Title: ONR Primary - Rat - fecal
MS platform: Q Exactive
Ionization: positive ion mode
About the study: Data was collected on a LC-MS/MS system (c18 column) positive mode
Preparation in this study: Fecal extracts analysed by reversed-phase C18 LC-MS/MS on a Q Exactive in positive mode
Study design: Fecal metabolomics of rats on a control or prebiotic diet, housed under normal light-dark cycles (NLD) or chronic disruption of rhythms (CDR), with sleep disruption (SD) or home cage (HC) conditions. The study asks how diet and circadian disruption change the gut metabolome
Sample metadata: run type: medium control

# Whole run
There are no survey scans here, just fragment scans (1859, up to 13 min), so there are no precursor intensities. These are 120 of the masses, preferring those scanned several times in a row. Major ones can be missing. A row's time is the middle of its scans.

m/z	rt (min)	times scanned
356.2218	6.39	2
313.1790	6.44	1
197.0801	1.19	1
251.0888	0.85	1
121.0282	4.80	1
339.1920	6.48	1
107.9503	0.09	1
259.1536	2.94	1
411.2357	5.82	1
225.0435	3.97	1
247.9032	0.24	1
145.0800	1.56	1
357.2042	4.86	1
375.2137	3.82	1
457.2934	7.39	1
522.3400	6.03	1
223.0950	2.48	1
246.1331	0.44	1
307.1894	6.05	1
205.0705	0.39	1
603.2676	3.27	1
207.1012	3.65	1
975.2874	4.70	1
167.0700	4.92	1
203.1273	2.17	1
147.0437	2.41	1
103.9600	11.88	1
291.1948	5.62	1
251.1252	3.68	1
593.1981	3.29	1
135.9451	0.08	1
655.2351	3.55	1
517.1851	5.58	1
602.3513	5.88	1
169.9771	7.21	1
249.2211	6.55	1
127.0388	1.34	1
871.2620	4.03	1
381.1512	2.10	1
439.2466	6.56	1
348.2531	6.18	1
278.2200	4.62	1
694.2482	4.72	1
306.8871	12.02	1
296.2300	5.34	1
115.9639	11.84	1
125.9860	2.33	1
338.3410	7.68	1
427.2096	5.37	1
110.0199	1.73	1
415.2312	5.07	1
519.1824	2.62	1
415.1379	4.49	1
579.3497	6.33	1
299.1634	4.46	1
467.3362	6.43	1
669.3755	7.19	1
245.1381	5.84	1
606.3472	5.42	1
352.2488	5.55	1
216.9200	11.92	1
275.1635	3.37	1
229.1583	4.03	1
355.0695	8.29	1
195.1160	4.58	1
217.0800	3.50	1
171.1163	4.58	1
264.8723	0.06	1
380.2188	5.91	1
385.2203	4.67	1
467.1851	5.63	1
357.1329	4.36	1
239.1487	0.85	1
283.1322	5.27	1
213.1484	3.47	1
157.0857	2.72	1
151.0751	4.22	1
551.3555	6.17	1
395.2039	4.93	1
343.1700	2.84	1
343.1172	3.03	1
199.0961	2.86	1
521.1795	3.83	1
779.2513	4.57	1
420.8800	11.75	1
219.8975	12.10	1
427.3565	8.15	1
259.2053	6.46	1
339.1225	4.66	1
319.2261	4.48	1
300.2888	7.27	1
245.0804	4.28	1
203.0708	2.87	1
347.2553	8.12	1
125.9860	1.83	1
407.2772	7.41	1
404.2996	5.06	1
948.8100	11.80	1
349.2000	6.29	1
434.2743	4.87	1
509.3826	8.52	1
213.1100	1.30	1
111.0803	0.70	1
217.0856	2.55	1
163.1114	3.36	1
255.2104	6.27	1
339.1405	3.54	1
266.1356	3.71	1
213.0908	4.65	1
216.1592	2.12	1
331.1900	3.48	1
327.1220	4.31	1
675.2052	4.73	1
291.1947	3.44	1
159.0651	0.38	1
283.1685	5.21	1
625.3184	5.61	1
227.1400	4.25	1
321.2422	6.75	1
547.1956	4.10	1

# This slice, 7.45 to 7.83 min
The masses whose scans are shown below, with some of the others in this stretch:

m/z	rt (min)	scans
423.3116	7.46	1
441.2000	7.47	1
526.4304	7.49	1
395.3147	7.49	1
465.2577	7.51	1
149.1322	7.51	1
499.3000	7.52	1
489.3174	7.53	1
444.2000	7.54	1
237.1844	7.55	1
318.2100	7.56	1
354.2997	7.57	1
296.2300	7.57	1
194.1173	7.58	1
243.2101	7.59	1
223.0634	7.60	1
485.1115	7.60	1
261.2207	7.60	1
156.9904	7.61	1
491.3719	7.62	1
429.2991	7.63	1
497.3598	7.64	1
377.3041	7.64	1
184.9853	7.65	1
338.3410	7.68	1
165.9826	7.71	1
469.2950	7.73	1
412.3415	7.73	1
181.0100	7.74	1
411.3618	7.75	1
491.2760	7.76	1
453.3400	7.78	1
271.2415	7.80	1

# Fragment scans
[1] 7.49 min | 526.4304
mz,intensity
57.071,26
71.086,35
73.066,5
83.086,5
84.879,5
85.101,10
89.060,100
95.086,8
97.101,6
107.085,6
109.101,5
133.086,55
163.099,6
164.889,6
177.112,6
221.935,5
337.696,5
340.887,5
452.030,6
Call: [M+NH4]+ of C27H56O8; a weak lead is CCCCCCCCCCCCCOCCOCCOCCOCCOCCOCCOCCO or something close to it. Class: Organooxygen compounds.
Peak assignments:
- m/z 109.101 C8H13+
- m/z 107.085 C8H11+
- m/z 97.101 C7H13+
- m/z 95.086 C7H11+
- m/z 85.101 C6H13+
- m/z 83.086 C6H11+
- m/z 73.066 C4H9O+
- m/z 71.086 C5H11+
- m/z 57.071 C4H9+

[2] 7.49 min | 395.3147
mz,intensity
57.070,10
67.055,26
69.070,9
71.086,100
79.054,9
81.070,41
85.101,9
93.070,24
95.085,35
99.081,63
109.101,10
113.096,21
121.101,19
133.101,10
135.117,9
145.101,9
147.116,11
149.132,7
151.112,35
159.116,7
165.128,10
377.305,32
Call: Composition C24H43O4+; not identified further.
Peak assignments:
- m/z 377.305 C24H41O3+ (H2O lost)
- m/z 165.128 C11H17O+
- m/z 159.116 C12H15+
- m/z 151.112 C10H15O+
- m/z 149.132 C11H17+
- m/z 147.116 C11H15+
- m/z 145.101 C11H13+
- m/z 135.117 C10H15+
- m/z 133.101 C10H13+
- m/z 121.101 C9H13+
- m/z 113.096 C7H13O+
- m/z 109.101 C8H13+
- m/z 99.081 C6H11O+
- m/z 95.085 C7H11+
- m/z 93.070 C7H9+
- m/z 85.101 C6H13+
- m/z 81.070 C6H9+
- m/z 79.054 C6H7+
- m/z 71.086 C5H11+
- m/z 69.070 C5H9+
- m/z 67.055 C5H7+
- m/z 57.070 C4H9+

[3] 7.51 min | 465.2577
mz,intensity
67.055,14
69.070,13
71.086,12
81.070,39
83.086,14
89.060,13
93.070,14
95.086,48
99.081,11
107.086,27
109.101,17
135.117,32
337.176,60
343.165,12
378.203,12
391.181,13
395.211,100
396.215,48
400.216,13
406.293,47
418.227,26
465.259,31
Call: Small ions: 135.117 C10H15+, 109.101 C8H13+, 107.086 C8H11+, 99.081 C6H11O+, 95.086 C7H11+, 93.070 C7H9+, 89.060 C4H9O2+, 83.086 C6H11+, 81.070 C6H9+, 71.086 C5H11+, 67.055 C5H7+. No confident formula. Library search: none.

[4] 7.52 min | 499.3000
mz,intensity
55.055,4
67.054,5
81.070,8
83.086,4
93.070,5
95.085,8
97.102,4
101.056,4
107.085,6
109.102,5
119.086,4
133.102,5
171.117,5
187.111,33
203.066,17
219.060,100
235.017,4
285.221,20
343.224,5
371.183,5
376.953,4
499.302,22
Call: Small ions: 133.102 C10H13+, 107.085 C8H11+, 95.085 C7H11+, 81.070 C6H9+, 67.054 C5H7+. No confident formula. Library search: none.

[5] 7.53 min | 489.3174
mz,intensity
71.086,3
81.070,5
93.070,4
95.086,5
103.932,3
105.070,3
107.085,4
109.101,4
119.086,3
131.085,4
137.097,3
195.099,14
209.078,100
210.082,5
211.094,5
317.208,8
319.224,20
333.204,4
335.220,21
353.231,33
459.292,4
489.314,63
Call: Small ions: 95.086 C7H11+, 81.070 C6H9+. Formula candidates: C27H46NaO6+, score 0.12. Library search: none.

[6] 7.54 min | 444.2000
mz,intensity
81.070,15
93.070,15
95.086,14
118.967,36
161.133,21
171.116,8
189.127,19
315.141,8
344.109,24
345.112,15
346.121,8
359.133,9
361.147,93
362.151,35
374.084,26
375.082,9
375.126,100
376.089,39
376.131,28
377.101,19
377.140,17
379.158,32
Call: Small ions: 161.133 C12H17+, 95.086 C7H11+, 93.070 C7H9+, 81.070 C6H9+. No confident formula. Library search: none.

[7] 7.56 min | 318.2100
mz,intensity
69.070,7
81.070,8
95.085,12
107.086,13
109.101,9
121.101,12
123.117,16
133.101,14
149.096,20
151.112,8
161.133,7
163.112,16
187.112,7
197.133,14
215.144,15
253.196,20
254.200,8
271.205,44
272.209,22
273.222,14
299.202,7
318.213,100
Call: Small ions: 123.117 C9H15+, 109.101 C8H13+, 107.086 C8H11+, 95.085 C7H11+, 81.070 C6H9+, 69.070 C5H9+. No confident formula. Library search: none.

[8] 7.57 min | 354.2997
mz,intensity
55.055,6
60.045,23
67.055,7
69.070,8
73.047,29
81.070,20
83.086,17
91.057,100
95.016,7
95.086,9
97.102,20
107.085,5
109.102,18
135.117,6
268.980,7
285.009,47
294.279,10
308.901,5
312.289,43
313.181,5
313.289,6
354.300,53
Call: Composition C21H40NO3+; not identified further. This scan alone may not settle the call.

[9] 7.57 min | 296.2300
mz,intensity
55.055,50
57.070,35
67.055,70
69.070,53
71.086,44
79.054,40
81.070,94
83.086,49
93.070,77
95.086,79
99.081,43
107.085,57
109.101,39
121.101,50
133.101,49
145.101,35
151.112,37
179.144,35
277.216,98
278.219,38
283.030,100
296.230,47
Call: Small ions: 99.081 C6H11O+, 95.086 C7H11+, 93.070 C7H9+, 83.086 C6H11+, 81.070 C6H9+, 79.054 C6H7+, 71.086 C5H11+, 69.070 C5H9+, 67.055 C5H7+, 57.070 C4H9+, 55.055 C4H7+. No confident formula. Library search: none.

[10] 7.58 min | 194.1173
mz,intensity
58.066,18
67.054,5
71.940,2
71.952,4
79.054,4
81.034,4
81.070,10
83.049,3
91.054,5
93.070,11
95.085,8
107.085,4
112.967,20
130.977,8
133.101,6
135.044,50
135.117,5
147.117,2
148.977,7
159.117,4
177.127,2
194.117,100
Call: Tentatively (3-carboxyphenyl)methyl-trimethylazanium, C[N+](C)(C)Cc1cccc(C(=O)O)c1 (C11H16NO2, [M]+).
Structure candidates for C11H16NO2 [M]+, most likely first:
- (3-carboxyphenyl)methyl-trimethylazanium, C[N+](C)(C)Cc1cccc(C(=O)O)c1, p=0.65
- (4-carboxyphenyl)methyl-trimethylazanium, C[N+](C)(C)Cc1ccc(C(=O)O)cc1, p=0.05
- none of these, p=0.30
Peak assignments:
- m/z 194.117 precursor
- m/z 135.117 C10H15+ (CHNO2 lost)
- m/z 135.044 C8H7O2+ (C3H9N lost)
- m/z 133.101 C10H13+ (CH3NO2 lost)
- m/z 107.085 C8H11+ (C3H5NO2 lost)
- m/z 95.085 C7H11+ (C4H5NO2 lost)
- m/z 93.070 C7H9+ (C4H7NO2 lost)
- m/z 91.054 C7H7+ (C4H9NO2 lost)
- m/z 83.049 C5H7O+ (C6H9NO lost)
- m/z 81.070 C6H9+ (C5H7NO2 lost)
- m/z 81.034 C5H5O+ (C6H11NO lost)
- m/z 79.054 C6H7+ (C5H9NO2 lost)
- m/z 67.054 C5H7+ (C6H9NO2 lost)
- m/z 58.066 C3H8N+ (C8H8O2 lost)

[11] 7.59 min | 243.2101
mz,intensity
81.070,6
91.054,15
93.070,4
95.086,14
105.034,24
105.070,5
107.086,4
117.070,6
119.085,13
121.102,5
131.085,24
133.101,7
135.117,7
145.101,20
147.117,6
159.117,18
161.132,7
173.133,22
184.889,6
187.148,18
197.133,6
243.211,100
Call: Composition C18H27+; not identified further.
Structure candidates for C18H28O [M+H-H2O]+, most likely first:
- CCC=CCC=CCC=CC=CC(O)CC=CCC (in silico), p=0.04
- CCC=CCC=CC=CC(O)CC=CCC=CCC (in silico), p=0.03
- CCC=CCC=CCC=CCC=CC=CC(O)CC (in silico), p=0.03
- none of these, p=0.90
Peak assignments:
- m/z 243.211 precursor
- m/z 187.148 C14H19+ (C4H8 lost)
- m/z 173.133 C13H17+ (C5H10 lost)
- m/z 161.132 C12H17+ (C6H10 lost)
- m/z 159.117 C12H15+ (C6H12 lost)
- m/z 147.117 C11H15+ (C7H12 lost)
- m/z 145.101 C11H13+ (C7H14 lost)
- m/z 135.117 C10H15+ (C8H12 lost)
- m/z 133.101 C10H13+ (C8H14 lost)
- m/z 131.085 C10H11+ (C8H16 lost)
- m/z 121.102 C9H13+ (C9H14 lost)
- m/z 119.085 C9H11+ (C9H16 lost)
- m/z 117.070 C9H9+ (C9H18 lost)
- m/z 107.086 C8H11+ (C10H16 lost)
- m/z 105.070 C8H9+ (C10H18 lost)
- m/z 95.086 C7H11+ (C11H16 lost)
- m/z 93.070 C7H9+ (C11H18 lost)
- m/z 91.054 C7H7+ (C11H20 lost)
- m/z 81.070 C6H9+ (C12H18 lost)

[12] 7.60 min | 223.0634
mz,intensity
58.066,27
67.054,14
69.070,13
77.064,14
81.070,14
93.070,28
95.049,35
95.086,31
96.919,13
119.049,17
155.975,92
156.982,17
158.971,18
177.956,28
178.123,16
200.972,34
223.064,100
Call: Likely inorganic or metal-containing ion. This scan alone may not settle the call.

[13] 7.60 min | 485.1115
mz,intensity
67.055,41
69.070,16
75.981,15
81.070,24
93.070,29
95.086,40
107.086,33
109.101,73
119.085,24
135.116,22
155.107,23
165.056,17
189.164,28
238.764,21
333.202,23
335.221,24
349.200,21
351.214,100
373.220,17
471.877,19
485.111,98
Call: Small ions: 155.107 C9H15O2+, 119.085 C9H11+, 109.101 C8H13+, 107.086 C8H11+, 95.086 C7H11+, 93.070 C7H9+, 81.070 C6H9+, 69.070 C5H9+, 67.055 C5H7+. No confident formula. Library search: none.

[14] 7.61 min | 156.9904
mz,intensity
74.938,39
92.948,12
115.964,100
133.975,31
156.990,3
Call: Likely inorganic or metal-containing ion.

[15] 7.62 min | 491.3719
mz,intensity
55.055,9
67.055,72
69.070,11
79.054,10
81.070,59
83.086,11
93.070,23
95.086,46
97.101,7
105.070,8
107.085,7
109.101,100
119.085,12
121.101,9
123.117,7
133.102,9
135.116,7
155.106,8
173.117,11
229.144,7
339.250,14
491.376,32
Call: Composition C30H51O5+; not identified further.
Peak assignments:
- m/z 491.376 precursor
- m/z 229.144 C12H21O4+
- m/z 173.117 C9H17O3+
- m/z 155.106 C9H15O2+
- m/z 135.116 C10H15+
- m/z 133.102 C10H13+
- m/z 123.117 C9H15+
- m/z 121.101 C9H13+
- m/z 119.085 C9H11+
- m/z 109.101 C8H13+
- m/z 107.085 C8H11+
- m/z 105.070 C8H9+
- m/z 97.101 C7H13+
- m/z 95.086 C7H11+
- m/z 93.070 C7H9+
- m/z 83.086 C6H11+
- m/z 81.070 C6H9+
- m/z 79.054 C6H7+
- m/z 69.070 C5H9+
- m/z 67.055 C5H7+
- m/z 55.055 C4H7+

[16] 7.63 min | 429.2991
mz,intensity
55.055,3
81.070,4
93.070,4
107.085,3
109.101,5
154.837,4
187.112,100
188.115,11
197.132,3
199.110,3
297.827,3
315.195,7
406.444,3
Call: Best ion formula, uncertain: C27H41O4+.
Peak assignments:
- m/z 315.195 C20H27O3+ (C7H14O lost)
- m/z 187.112 C13H15O+
- m/z 109.101 C8H13+

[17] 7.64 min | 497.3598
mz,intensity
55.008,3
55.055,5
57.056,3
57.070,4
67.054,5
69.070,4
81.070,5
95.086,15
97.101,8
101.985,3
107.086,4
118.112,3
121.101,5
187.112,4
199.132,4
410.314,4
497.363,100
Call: Best ion formula, uncertain: C30H50NaO4+.
Peak assignments:
- m/z 497.363 precursor
- m/z 187.112 C13H15O+
- m/z 121.101 C9H13+
- m/z 107.086 C8H11+
- m/z 97.101 C7H13+
- m/z 95.086 C7H11+
- m/z 81.070 C6H9+
- m/z 69.070 C5H9+
- m/z 67.054 C5H7+
- m/z 57.070 C4H9+
- m/z 55.055 C4H7+

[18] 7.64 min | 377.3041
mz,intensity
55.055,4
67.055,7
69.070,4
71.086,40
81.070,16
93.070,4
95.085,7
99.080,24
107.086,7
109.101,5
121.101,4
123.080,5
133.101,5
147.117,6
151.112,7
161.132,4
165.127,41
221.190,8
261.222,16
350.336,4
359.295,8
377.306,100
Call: Composition C24H41O3+; not identified further.
Peak assignments:
- m/z 377.306 precursor
- m/z 359.295 C24H39O2+ (H2O lost)
- m/z 261.222 C18H29O+ (C6H12O2 lost)
- m/z 221.190 C15H25O+ (C9H16O2 lost)
- m/z 165.127 C11H17O+
- m/z 161.132 C12H17+
- m/z 151.112 C10H15O+
- m/z 147.117 C11H15+
- m/z 133.101 C10H13+
- m/z 123.080 C8H11O+
- m/z 121.101 C9H13+
- m/z 109.101 C8H13+
- m/z 107.086 C8H11+
- m/z 99.080 C6H11O+
- m/z 95.085 C7H11+
- m/z 93.070 C7H9+
- m/z 81.070 C6H9+
- m/z 71.086 C5H11+
- m/z 69.070 C5H9+
- m/z 67.055 C5H7+
- m/z 55.055 C4H7+

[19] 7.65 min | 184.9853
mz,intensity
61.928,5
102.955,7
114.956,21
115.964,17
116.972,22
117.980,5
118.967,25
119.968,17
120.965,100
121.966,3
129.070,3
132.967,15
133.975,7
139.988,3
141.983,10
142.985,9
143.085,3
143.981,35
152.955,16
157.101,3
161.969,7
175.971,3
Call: Likely inorganic or metal-containing ion.

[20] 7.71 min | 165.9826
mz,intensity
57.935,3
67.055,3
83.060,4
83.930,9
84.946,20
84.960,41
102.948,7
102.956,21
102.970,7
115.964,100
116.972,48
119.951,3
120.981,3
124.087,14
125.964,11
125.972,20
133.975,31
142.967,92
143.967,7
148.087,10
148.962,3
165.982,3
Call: Likely inorganic or metal-containing ion.

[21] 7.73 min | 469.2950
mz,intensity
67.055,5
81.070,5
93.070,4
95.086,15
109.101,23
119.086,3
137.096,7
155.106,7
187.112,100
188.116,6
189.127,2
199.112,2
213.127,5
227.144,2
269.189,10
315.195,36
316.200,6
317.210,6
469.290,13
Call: Best ion formula, uncertain: C29H41O5+.
Peak assignments:
- m/z 469.290 precursor
- m/z 317.210 C20H29O3+ (C9H12O2 lost)
- m/z 315.195 C20H27O3+ (C9H14O2 lost)
- m/z 269.189 C19H25O+
- m/z 213.127 C15H17O+
- m/z 187.112 C13H15O+
- m/z 155.106 C9H15O2+
- m/z 137.096 C9H13O+
- m/z 109.101 C8H13+
- m/z 95.086 C7H11+
- m/z 93.070 C7H9+
- m/z 81.070 C6H9+
- m/z 67.055 C5H7+

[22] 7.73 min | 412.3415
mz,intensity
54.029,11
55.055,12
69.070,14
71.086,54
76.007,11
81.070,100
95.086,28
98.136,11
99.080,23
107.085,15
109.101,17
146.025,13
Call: Best ion formula, uncertain: C24H46NO4+.
Peak assignments:
- m/z 109.101 C8H13+
- m/z 107.085 C8H11+
- m/z 99.080 C6H11O+
- m/z 95.086 C7H11+
- m/z 81.070 C6H9+
- m/z 71.086 C5H11+
- m/z 69.070 C5H9+
- m/z 55.055 C4H7+

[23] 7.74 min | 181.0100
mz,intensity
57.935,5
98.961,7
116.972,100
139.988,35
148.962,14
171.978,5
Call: Likely inorganic or metal-containing ion.

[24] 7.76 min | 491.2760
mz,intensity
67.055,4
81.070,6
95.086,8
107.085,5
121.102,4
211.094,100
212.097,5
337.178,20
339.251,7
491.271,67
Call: Small ions: 95.086 C7H11+, 81.070 C6H9+. Formula candidates: C29H40NaO5+, score 0.21. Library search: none.

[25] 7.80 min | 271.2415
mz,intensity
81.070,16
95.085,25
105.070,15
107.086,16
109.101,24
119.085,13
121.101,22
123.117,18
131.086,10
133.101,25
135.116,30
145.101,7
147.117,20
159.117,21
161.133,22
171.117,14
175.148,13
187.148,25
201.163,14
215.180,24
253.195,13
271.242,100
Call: Composition C20H31+; not identified further.
Peak assignments:
- m/z 271.242 precursor
- m/z 215.180 C16H23+ (C4H8 lost)
- m/z 201.163 C15H21+ (C5H10 lost)
- m/z 187.148 C14H19+ (C6H12 lost)
- m/z 175.148 C13H19+ (C7H12 lost)
- m/z 171.117 C13H15+ (C7H16 lost)
- m/z 161.133 C12H17+ (C8H14 lost)
- m/z 159.117 C12H15+ (C8H16 lost)
- m/z 147.117 C11H15+ (C9H16 lost)
- m/z 145.101 C11H13+ (C9H18 lost)
- m/z 135.116 C10H15+ (C10H16 lost)
- m/z 133.101 C10H13+ (C10H18 lost)
- m/z 131.086 C10H11+ (C10H20 lost)
- m/z 123.117 C9H15+ (C11H16 lost)
- m/z 121.101 C9H13+ (C11H18 lost)
- m/z 119.085 C9H11+ (C11H20 lost)
- m/z 109.101 C8H13+ (C12H18 lost)
- m/z 107.086 C8H11+ (C12H20 lost)
- m/z 105.070 C8H9+ (C12H22 lost)
- m/z 95.085 C7H11+ (C13H20 lost)
- m/z 81.070 C6H9+ (C14H22 lost)

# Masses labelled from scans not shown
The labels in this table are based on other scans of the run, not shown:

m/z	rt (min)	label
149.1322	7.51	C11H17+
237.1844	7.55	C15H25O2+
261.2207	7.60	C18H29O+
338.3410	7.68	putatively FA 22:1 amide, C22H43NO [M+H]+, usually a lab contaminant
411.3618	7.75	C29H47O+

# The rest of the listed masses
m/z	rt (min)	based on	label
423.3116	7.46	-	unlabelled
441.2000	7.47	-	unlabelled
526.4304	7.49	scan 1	tentatively CCCCCCCCCCCCCOCCOCCOCCOCCOCCOCCOCCO or an isomer, C27H56O8 [M+NH4]+, usually a lab contaminant
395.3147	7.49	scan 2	C24H43O4+
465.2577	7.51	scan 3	unlabelled
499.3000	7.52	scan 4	unlabelled
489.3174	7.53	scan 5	unlabelled
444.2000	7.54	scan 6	unlabelled
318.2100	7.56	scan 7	unlabelled
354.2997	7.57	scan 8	probably C21H40NO3+
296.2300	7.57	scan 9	unlabelled
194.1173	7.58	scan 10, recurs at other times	tentatively (3-carboxyphenyl)methyl-trimethylazanium, C11H16NO2 [M]+ (perhaps background, or a peak's tail)
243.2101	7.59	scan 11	C18H27+
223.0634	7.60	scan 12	probably an inorganic or metal-containing ion
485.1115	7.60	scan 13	unlabelled
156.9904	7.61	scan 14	probably an inorganic or metal-containing ion
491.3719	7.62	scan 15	C30H51O5+
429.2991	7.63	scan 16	tentatively C27H41O4+
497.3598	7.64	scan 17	tentatively C30H50NaO4+
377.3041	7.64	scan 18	C24H41O3+
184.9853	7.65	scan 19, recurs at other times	probably an inorganic or metal-containing ion (perhaps background, or a peak's tail)
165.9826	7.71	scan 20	probably an inorganic or metal-containing ion
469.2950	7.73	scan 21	tentatively C29H41O5+
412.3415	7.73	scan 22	tentatively C24H46NO4+
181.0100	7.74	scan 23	probably an inorganic or metal-containing ion
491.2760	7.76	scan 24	unlabelled
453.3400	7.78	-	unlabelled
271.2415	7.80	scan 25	C20H31+